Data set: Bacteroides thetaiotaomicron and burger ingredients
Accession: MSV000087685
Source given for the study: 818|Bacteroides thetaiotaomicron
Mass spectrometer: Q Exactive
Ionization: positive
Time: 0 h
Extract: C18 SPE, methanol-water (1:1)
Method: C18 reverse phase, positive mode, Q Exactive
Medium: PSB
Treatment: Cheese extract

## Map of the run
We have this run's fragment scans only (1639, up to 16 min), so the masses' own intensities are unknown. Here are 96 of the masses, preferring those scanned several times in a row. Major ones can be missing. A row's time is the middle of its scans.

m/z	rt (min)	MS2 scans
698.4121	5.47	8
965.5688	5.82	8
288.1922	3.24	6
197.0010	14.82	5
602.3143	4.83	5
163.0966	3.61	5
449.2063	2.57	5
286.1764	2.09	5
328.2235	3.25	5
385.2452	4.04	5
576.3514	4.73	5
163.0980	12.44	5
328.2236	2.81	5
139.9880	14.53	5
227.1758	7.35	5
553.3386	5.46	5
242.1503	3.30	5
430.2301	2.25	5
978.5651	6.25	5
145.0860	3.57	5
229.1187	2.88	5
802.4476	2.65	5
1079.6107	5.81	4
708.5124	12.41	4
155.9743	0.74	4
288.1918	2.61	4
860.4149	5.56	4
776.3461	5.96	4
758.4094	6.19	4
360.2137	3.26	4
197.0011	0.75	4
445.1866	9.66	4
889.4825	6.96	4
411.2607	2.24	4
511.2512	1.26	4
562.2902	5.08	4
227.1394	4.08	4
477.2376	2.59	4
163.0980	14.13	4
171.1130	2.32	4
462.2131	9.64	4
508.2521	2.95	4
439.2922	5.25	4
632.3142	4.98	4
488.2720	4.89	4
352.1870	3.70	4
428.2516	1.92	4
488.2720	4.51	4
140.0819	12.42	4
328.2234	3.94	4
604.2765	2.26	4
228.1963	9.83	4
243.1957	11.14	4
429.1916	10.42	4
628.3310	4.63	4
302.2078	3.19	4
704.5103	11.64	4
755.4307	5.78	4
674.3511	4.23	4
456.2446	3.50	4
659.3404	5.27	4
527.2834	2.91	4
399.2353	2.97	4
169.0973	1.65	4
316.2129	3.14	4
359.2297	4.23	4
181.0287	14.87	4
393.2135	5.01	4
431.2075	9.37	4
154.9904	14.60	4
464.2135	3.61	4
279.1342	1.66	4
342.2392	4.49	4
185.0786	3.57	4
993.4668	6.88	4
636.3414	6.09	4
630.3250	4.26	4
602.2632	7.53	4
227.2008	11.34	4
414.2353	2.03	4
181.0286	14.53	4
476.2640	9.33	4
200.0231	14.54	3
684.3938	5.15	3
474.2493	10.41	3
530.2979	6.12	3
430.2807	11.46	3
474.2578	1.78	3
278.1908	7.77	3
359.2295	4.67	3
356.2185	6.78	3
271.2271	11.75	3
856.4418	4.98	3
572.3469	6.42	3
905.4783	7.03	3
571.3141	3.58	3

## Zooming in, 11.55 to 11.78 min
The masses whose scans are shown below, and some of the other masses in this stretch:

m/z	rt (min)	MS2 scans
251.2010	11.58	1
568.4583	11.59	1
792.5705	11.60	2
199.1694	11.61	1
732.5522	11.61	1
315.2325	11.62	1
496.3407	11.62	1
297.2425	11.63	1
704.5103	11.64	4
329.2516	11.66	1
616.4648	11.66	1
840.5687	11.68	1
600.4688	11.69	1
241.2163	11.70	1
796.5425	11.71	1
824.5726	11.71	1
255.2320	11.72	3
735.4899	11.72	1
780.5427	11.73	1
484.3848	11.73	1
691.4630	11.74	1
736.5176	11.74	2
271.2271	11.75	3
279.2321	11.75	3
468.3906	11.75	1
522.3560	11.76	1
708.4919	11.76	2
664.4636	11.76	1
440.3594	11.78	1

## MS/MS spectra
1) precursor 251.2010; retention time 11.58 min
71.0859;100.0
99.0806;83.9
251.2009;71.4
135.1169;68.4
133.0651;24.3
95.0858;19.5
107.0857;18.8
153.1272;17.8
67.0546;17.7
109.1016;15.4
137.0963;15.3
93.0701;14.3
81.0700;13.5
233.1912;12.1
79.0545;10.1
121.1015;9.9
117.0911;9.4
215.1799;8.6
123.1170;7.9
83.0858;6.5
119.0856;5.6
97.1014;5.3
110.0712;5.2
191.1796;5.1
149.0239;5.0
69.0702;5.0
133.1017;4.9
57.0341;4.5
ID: Ion formula C16H27O2+; adduct and structure open. Estimated probability 1.00.
Possible structures for C16H26O2 [M+H]+ (probability): (6,6-dimethyl-2-bicyclo[3.1.1]hept-2-enyl)methyl hexanoate, CCCCCC(=O)OCC1=CCC2CC1C2(C)C, p=24%; hexadeca-7,9-diene-6,11-dione, CCCCCC(=O)C=CC=CC(=O)CCCCC, p=13%; 2-adamantyl hexanoate, CCCCCC(=O)OC1C2CC3CC(C2)CC1C3, p=3%; not listed, p=60%
Peak formulas, by exact mass: m/z 57.0341 C3H5O+; m/z 67.0546 C5H7+; m/z 69.0702 C5H9+; m/z 71.0859 C5H11+; m/z 79.0545 C6H7+; m/z 81.0700 C6H9+; m/z 83.0858 C6H11+; m/z 93.0701 C7H9+; m/z 95.0858 C7H11+; m/z 97.1014 C7H13+; m/z 99.0806 C6H11O+; m/z 107.0857 C8H11+; m/z 109.1016 C8H13+; m/z 117.0911 C6H13O2+; m/z 119.0856 C9H11+; m/z 121.1015 C9H13+; m/z 123.1170 C9H15+; m/z 133.0651 C9H9O+; m/z 133.1017 C10H13+; m/z 135.1169 C10H15+; m/z 137.0963 C9H13O+; m/z 153.1272 C10H17O+ loss of C6H10O; m/z 191.1796 C14H23+ loss of C2H4O2; m/z 215.1799 C16H23+ loss of 2 H2O; m/z 233.1912 C16H25O+ loss of H2O; m/z 251.2009 C16H27O2+ (precursor)

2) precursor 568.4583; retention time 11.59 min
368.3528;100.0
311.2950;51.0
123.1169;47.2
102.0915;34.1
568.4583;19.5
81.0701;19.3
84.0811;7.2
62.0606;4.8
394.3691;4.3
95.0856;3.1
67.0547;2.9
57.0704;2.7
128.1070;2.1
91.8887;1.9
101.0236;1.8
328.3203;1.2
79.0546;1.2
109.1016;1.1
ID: Ion formula C33H62NO6+; adduct and structure open. Estimated probability 0.99. Class: Fatty Acyls.
Peak formulas, by exact mass: m/z 62.0606 C2H8NO+; m/z 81.0701 C6H9+; m/z 84.0811 C5H10N+; m/z 102.0915 C5H12NO+; m/z 123.1169 C9H15+; m/z 311.2950 C20H39O2+; m/z 368.3528 C23H46NO2+; m/z 394.3691 C25H48NO2+; m/z 568.4583 C33H62NO6+ (precursor)

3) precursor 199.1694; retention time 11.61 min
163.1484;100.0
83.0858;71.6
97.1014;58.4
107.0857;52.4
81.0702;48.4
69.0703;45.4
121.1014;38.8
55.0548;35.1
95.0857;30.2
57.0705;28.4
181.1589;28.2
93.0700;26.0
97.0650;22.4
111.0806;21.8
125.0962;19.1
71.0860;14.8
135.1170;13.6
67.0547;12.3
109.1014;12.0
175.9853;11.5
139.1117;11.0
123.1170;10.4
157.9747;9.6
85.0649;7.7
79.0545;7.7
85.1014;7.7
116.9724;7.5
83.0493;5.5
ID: Ion formula C12H23O2+; adduct and structure open. Estimated probability 1.00.
Possible structures (probability): 5-Dodecanolide, CCCCCCCC1CCCC(=O)O1 as [M+H]+, p=9%; 3-hydroxylauric acid, CCCCCCCCCC(O)CC(=O)O as [M+H-H2O]+, p=6%; 12-Hydroxy lauric acid, O=C(O)CCCCCCCCCCCO as [M+H-H2O]+, p=4%; not listed, p=81%
Peak formulas, by exact mass: m/z 55.0548 C4H7+; m/z 57.0705 C4H9+; m/z 67.0547 C5H7+; m/z 69.0703 C5H9+; m/z 71.0860 C5H11+; m/z 79.0545 C6H7+; m/z 81.0702 C6H9+; m/z 83.0493 C5H7O+; m/z 83.0858 C6H11+; m/z 85.0649 C5H9O+; m/z 85.1014 C6H13+; m/z 93.0700 C7H9+; m/z 95.0857 C7H11+; m/z 97.0650 C6H9O+; m/z 97.1014 C7H13+; m/z 107.0857 C8H11+; m/z 109.1014 C8H13+ loss of C4H10O2; m/z 111.0806 C7H11O+ loss of C5H12O; m/z 121.1014 C9H13+; m/z 123.1170 C9H15+ loss of C3H8O2; m/z 125.0962 C8H13O+ loss of C4H10O; m/z 135.1170 C10H15+; m/z 139.1117 C9H15O+ loss of C3H8O; m/z 163.1484 C12H19+ loss of 2 H2O; m/z 181.1589 C12H21O+ loss of H2O

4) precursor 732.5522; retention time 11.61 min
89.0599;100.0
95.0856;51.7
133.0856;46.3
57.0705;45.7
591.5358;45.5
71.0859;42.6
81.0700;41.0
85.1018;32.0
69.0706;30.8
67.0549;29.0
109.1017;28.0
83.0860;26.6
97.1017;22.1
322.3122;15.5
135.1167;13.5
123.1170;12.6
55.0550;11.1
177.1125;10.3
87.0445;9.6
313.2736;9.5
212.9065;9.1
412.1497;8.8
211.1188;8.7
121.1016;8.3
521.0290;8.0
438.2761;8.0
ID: Fragments are those of a phosphatidylethanolamine. Mass fits PE 35:1, C40H78NO8P, as [M+H]+. Only the total of carbons and double bonds is known.
Peak formulas, by exact mass: m/z 55.0550 C4H7+; m/z 57.0705 C4H9+; m/z 67.0549 C5H7+; m/z 69.0706 C5H9+; m/z 71.0859 C5H11+; m/z 81.0700 C6H9+; m/z 83.0860 C6H11+; m/z 85.1018 C6H13+; m/z 87.0445 C4H7O2+; m/z 95.0856 C7H11+; m/z 97.1017 C7H13+; m/z 109.1017 C8H13+; m/z 121.1016 C9H13+; m/z 123.1170 C9H15+; m/z 135.1167 C10H15+; m/z 313.2736 C19H37O3+; m/z 591.5358 C38H71O4+

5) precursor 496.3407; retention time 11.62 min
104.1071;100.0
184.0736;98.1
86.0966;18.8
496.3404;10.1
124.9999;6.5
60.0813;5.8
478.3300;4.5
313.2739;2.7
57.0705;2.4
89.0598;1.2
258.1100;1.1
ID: [M+H]+ of LPC 16:0, C24H50NO7P (rule-based lipid annotation). The spectrum gives chain length, not branching or attachment site.
Peak formulas, by exact mass: m/z 60.0813 C3H10N+; m/z 86.0966 C5H12N+; m/z 104.1071 C5H14NO+; m/z 124.9999 C2H6O4P+; m/z 184.0736 C5H15NO4P+; m/z 478.3300 C24H49NO6P+ loss of H2O; m/z 496.3404 C24H51NO7P+ (precursor)

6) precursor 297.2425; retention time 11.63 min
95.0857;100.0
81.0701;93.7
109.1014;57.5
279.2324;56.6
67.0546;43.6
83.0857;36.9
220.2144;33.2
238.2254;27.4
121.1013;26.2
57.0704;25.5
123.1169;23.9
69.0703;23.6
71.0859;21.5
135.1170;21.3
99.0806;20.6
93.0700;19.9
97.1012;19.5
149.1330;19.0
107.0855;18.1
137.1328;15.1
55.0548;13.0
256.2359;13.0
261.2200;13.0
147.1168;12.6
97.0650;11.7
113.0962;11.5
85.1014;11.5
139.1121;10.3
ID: Ion formula C18H33O3+; adduct and structure open. Estimated probability 1.00.
Peak formulas, by exact mass: m/z 55.0548 C4H7+; m/z 57.0704 C4H9+; m/z 67.0546 C5H7+; m/z 69.0703 C5H9+; m/z 71.0859 C5H11+; m/z 81.0701 C6H9+; m/z 83.0857 C6H11+; m/z 85.1014 C6H13+; m/z 93.0700 C7H9+; m/z 95.0857 C7H11+; m/z 97.0650 C6H9O+; m/z 97.1012 C7H13+; m/z 99.0806 C6H11O+; m/z 107.0855 C8H11+; m/z 109.1014 C8H13+; m/z 113.0962 C7H13O+; m/z 121.1013 C9H13+; m/z 123.1169 C9H15+; m/z 135.1170 C10H15+; m/z 137.1328 C10H17+; m/z 139.1121 C9H15O+; m/z 147.1168 C11H15+; m/z 149.1330 C11H17+; m/z 279.2324 C18H31O2+ loss of H2O

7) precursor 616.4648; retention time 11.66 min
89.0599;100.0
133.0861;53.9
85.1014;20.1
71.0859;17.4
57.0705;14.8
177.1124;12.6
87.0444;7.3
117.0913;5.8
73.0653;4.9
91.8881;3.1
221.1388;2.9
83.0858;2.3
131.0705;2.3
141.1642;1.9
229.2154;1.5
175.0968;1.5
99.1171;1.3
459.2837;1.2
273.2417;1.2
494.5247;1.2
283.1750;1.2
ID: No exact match. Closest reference: Polidocanol, CCCCCCCCCCCCOCCOCCOCCOCCOCCOCCOCCOCCOCCO ([M+NH4]+ 600.4681), shifted by +15.9949 (+O). That gives C30H62O11 ([M+NH4]+). Probably an extra oxygen (hydroxylated or oxidized form); the site is not known. The formula is firmer than the structure.
Peak formulas, by exact mass: m/z 57.0705 C4H9+; m/z 71.0859 C5H11+; m/z 73.0653 C4H9O+; m/z 83.0858 C6H11+; m/z 85.1014 C6H13+; m/z 87.0444 C4H7O2+; m/z 89.0599 C4H9O2+; m/z 99.1171 C7H15+; m/z 117.0913 C6H13O2+; m/z 131.0705 C6H11O3+; m/z 133.0861 C6H13O3+; m/z 175.0968 C8H15O4+; m/z 177.1124 C8H17O4+; m/z 221.1388 C10H21O5+; m/z 283.1750 C12H27O7+

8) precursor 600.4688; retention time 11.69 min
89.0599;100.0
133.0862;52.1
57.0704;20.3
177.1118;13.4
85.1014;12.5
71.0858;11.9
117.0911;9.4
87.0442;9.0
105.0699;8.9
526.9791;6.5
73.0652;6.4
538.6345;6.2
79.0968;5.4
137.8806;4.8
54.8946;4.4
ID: [M+NH4]+, C30H62O10, CCCCCCCCCCCCOCCOCCOCCOCCOCCOCCOCCOCCOCCO, Polidocanol [level 2] The spectrum does not place double bonds or branches. (Organooxygen compounds).
Peak formulas, by exact mass: m/z 57.0704 C4H9+; m/z 71.0858 C5H11+; m/z 73.0652 C4H9O+; m/z 85.1014 C6H13+; m/z 89.0599 C4H9O2+; m/z 117.0911 C6H13O2+; m/z 133.0862 C6H13O3+; m/z 177.1118 C8H17O4+

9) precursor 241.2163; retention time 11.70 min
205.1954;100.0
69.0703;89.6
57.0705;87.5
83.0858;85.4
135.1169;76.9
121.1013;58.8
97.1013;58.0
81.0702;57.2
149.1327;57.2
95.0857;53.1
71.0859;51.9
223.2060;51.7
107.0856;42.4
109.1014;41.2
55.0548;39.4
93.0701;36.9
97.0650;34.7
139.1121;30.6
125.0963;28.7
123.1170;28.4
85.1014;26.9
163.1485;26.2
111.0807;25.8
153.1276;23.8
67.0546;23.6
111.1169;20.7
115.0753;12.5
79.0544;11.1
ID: Level 3: related to the [M+H-H2O]+ ion of 16-hydroxypalmitic acid, O=C(O)CCCCCCCCCCCCCCCO, with -CH2 (-14.0157 Da). That gives C15H29O2+.
Peak formulas, by exact mass: m/z 55.0548 C4H7+; m/z 57.0705 C4H9+; m/z 67.0546 C5H7+; m/z 69.0703 C5H9+; m/z 71.0859 C5H11+; m/z 79.0544 C6H7+; m/z 81.0702 C6H9+; m/z 83.0858 C6H11+; m/z 85.1014 C6H13+; m/z 93.0701 C7H9+; m/z 95.0857 C7H11+; m/z 97.0650 C6H9O+; m/z 97.1013 C7H13+; m/z 107.0856 C8H11+; m/z 109.1014 C8H13+; m/z 111.0807 C7H11O+; m/z 111.1169 C8H15+; m/z 115.0753 C6H11O2+; m/z 121.1013 C9H13+; m/z 123.1170 C9H15+; m/z 125.0963 C8H13O+; m/z 139.1121 C9H15O+; m/z 153.1276 C10H17O+ loss of C5H12O; m/z 163.1485 C12H19+; m/z 205.1954 C15H25+ loss of 2 H2O; m/z 223.2060 C15H27O+ loss of H2O

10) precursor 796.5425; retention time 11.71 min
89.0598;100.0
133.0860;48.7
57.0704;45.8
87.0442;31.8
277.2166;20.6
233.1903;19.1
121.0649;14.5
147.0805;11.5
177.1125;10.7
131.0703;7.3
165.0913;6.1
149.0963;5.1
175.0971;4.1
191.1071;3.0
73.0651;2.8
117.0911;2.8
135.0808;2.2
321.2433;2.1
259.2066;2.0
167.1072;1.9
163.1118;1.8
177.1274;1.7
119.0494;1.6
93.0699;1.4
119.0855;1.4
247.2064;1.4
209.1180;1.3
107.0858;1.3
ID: Likely formula C40H74O14 ([M+NH4]+, ion C40H78NO14+). Estimated probability 0.98. Class: Benzene and substituted derivatives.
Possible structures for C40H74O14 [M+NH4]+ (probability): Triton X-100.13, CC(C)(C)CC(C)(C)c1ccc(OCCOCCOCCOCCOCCOCCOCCOCCOCCOCCOCCOCCOCCO)cc1, p=48%; CCCCCCCCc1ccc(OCCOCCOCCOCCOCCOCCOCCOCCOCCOCCOCCOCCOCCO)cc1, p=15%; not listed, p=37%
Peak formulas, by exact mass: m/z 57.0704 C4H9+; m/z 87.0442 C4H7O2+; m/z 89.0598 C4H9O2+; m/z 121.0649 C8H9O+; m/z 131.0703 C6H11O3+; m/z 133.0860 C6H13O3+; m/z 147.0805 C10H11O+; m/z 149.0963 C10H13O+; m/z 165.0913 C10H13O2+; m/z 175.0971 C8H15O4+; m/z 177.1125 C8H17O4+; m/z 233.1903 C16H25O+; m/z 277.2166 C18H29O2+

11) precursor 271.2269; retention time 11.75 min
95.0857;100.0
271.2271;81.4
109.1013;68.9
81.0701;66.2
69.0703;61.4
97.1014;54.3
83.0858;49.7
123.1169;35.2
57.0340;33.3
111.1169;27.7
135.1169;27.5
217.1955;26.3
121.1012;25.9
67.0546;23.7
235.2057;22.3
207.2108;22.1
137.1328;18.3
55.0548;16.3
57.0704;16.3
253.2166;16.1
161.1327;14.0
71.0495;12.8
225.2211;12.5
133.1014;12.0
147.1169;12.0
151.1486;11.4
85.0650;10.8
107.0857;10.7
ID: Level 3: related to FA 16:1, with +O (+15.9949 Da). Ion C16H31O3+, neutral C16H30O3. Probably an extra oxygen (hydroxylated or oxidized form); the site is not known. The formula is firmer than the structure.
Peak formulas, by exact mass: m/z 55.0548 C4H7+; m/z 57.0340 C3H5O+; m/z 57.0704 C4H9+; m/z 67.0546 C5H7+; m/z 69.0703 C5H9+; m/z 71.0495 C4H7O+; m/z 81.0701 C6H9+; m/z 83.0858 C6H11+; m/z 85.0650 C5H9O+; m/z 95.0857 C7H11+; m/z 97.1014 C7H13+; m/z 107.0857 C8H11+; m/z 109.1013 C8H13+; m/z 111.1169 C8H15+; m/z 121.1012 C9H13+; m/z 123.1169 C9H15+; m/z 135.1169 C10H15+; m/z 137.1328 C10H17+; m/z 151.1486 C11H19+; m/z 235.2057 C16H27O+ loss of 2 H2O; m/z 253.2166 C16H29O2+ loss of H2O; m/z 271.2271 C16H31O3+ (precursor)

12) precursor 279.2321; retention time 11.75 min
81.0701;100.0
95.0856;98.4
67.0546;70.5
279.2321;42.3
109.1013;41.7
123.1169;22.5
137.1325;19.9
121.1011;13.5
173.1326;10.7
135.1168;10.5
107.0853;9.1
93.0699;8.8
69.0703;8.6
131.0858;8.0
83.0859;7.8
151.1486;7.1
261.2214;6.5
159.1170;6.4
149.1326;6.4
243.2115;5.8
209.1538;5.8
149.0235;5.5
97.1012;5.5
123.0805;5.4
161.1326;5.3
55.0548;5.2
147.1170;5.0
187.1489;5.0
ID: Ion formula C18H31O2+; adduct and structure open. Estimated probability 1.00. Class: Fatty Acyls.
Peak formulas, by exact mass: m/z 55.0548 C4H7+; m/z 67.0546 C5H7+; m/z 69.0703 C5H9+; m/z 81.0701 C6H9+; m/z 83.0859 C6H11+; m/z 93.0699 C7H9+; m/z 95.0856 C7H11+; m/z 97.1012 C7H13+; m/z 107.0853 C8H11+; m/z 109.1013 C8H13+; m/z 121.1011 C9H13+; m/z 123.0805 C8H11O+; m/z 123.1169 C9H15+; m/z 131.0858 C10H11+; m/z 135.1168 C10H15+; m/z 137.1325 C10H17+; m/z 147.1170 C11H15+; m/z 149.1326 C11H17+; m/z 151.1486 C11H19+; m/z 161.1326 C12H17+; m/z 209.1538 C13H21O2+ loss of C5H10; m/z 243.2115 C18H27+ loss of 2 H2O; m/z 261.2214 C18H29O+ loss of H2O; m/z 279.2321 C18H31O2+ (precursor)

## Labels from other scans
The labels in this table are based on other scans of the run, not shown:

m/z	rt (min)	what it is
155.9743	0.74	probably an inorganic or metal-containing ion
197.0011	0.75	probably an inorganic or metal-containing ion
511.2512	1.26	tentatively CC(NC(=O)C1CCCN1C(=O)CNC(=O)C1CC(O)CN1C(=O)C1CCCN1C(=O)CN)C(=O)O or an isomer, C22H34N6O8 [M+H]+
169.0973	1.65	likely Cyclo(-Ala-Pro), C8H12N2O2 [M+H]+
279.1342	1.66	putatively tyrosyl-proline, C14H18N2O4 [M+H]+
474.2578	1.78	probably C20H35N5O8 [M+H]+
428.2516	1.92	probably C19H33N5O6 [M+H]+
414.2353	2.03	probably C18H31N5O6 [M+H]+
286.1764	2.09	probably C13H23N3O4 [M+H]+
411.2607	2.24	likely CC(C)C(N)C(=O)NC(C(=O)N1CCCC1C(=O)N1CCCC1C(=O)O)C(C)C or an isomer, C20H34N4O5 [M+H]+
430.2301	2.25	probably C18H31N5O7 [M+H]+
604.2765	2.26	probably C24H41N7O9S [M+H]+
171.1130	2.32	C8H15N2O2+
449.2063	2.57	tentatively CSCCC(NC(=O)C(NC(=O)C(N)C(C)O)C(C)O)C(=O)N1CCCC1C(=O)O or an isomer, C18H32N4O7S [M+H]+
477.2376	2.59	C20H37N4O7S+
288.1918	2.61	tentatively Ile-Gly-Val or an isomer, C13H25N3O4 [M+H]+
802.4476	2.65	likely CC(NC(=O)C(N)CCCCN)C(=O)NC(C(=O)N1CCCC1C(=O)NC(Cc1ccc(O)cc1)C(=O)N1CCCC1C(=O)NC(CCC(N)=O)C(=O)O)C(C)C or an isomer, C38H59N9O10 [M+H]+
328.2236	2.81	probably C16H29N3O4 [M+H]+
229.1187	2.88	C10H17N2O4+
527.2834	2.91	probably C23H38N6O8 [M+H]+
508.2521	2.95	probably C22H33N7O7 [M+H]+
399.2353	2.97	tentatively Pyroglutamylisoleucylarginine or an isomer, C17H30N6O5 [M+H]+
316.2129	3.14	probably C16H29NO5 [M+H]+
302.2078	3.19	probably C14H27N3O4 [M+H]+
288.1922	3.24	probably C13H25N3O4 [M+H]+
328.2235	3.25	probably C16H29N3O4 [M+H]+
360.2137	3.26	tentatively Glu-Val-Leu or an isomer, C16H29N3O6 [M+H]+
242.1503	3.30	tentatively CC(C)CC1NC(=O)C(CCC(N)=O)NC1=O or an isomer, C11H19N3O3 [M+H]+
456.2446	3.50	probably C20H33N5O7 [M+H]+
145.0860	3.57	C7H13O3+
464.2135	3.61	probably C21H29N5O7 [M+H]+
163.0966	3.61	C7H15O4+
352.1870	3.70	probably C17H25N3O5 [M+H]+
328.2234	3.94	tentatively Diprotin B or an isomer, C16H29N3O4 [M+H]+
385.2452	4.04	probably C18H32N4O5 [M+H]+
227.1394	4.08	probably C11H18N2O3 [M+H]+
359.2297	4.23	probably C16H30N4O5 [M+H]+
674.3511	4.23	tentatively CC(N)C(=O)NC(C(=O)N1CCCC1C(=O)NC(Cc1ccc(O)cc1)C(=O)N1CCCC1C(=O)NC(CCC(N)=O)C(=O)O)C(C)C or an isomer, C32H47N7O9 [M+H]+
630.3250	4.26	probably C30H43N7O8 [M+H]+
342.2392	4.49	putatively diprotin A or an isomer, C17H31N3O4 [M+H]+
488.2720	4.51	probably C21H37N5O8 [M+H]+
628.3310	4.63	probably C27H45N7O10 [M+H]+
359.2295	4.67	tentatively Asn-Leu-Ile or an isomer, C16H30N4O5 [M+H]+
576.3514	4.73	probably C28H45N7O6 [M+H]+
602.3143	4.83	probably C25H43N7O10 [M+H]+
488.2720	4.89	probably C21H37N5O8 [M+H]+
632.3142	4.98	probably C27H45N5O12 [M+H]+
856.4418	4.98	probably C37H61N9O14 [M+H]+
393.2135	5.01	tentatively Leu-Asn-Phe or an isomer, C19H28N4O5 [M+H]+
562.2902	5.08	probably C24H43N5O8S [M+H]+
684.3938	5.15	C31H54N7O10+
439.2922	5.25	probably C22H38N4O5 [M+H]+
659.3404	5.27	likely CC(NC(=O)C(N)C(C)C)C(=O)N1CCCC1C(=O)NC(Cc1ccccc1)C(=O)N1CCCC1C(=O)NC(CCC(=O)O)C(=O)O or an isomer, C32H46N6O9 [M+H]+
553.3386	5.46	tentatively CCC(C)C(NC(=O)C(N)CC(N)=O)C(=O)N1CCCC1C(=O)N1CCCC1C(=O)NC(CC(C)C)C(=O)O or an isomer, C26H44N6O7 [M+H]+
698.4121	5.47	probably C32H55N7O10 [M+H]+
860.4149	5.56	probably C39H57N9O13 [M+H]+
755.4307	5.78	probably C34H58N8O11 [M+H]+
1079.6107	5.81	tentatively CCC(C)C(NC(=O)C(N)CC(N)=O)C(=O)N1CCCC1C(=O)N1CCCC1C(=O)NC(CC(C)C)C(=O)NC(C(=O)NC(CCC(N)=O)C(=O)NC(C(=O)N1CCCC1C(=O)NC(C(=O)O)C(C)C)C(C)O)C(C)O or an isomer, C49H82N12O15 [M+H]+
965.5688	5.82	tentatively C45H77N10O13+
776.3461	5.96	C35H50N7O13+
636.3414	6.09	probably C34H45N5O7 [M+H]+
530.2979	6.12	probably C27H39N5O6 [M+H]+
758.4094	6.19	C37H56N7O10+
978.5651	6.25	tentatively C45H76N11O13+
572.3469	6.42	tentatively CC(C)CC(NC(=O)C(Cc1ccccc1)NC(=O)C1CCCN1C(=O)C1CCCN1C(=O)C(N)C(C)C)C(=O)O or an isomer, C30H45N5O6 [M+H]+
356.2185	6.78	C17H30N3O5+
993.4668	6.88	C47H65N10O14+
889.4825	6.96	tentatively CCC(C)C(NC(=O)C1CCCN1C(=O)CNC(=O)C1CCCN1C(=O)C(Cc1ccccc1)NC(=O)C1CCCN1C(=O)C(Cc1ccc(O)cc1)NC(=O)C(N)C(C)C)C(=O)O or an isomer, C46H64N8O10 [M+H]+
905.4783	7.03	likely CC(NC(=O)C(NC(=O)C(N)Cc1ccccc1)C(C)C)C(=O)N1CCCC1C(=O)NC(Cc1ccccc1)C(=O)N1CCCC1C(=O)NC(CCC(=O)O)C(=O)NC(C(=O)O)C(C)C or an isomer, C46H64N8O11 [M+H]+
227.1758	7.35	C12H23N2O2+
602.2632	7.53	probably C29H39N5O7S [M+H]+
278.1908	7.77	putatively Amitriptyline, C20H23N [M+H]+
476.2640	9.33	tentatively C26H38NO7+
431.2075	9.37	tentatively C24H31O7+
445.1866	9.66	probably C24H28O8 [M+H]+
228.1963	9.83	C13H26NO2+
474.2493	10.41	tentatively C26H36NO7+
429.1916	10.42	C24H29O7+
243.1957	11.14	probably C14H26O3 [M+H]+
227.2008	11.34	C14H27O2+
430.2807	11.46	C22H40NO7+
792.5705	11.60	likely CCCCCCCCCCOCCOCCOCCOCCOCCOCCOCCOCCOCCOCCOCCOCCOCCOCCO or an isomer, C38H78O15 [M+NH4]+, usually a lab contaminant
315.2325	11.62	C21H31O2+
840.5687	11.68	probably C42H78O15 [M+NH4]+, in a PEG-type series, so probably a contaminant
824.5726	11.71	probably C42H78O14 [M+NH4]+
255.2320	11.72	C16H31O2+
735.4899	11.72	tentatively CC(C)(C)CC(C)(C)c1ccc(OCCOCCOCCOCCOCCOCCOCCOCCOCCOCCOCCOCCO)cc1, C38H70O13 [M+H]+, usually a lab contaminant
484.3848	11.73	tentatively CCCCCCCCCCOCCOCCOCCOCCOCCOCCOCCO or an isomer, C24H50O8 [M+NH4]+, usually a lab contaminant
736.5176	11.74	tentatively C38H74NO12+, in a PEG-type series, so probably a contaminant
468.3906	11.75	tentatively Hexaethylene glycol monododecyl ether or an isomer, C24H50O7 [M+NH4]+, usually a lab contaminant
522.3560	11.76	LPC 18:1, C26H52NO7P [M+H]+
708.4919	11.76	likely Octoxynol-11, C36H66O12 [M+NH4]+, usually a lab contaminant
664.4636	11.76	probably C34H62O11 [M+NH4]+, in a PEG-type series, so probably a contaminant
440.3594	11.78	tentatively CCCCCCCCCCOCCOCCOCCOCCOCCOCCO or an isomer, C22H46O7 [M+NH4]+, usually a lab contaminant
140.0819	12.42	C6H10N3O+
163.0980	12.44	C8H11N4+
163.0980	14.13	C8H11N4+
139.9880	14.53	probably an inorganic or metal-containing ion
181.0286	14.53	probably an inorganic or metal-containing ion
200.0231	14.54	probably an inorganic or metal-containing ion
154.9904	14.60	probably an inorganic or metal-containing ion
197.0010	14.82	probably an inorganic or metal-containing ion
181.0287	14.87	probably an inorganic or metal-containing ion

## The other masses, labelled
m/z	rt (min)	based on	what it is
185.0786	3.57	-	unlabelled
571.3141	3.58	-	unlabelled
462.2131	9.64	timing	probably [M+NH4]+ of the molecule that gives 445.1866 (C24H28O8)
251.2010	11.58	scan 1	C16H27O2+
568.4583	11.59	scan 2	C33H62NO6+
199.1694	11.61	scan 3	C12H23O2+
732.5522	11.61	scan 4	PE 35:1, C40H78NO8P [M+H]+
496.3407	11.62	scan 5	LPC 16:0, C24H50NO7P [M+H]+
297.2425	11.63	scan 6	C18H33O3+
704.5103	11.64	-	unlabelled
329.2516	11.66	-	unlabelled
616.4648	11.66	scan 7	probably C30H62O11 [M+NH4]+, in a PEG-type series, so probably a contaminant
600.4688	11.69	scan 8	putatively Polidocanol or an isomer, C30H62O10 [M+NH4]+, usually a lab contaminant
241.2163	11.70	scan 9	C15H29O2+
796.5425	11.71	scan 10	probably C40H74O14 [M+NH4]+, in a PEG-type series, so probably a contaminant
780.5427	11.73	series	likely a PEG-type polymer or detergent, in a series 44.026 Da apart in neutral mass
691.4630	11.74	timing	probably [M+H]+ of the molecule that gives 708.4919 (likely Octoxynol-11), usually a lab contaminant
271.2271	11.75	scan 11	C16H31O3+
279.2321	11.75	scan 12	C18H31O2+
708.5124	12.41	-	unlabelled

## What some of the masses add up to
- At 9.66 min, 2 masses probably come from one molecule, C24H28O8: 445.1866 [M+H]+ and 462.2131 [M+NH4]+.
- At 11.76 min, 2 masses probably come from one molecule, likely Octoxynol-11 (C36H66O12), usually a lab contaminant: 708.4919 [M+NH4]+ and 691.4630 [M+H]+.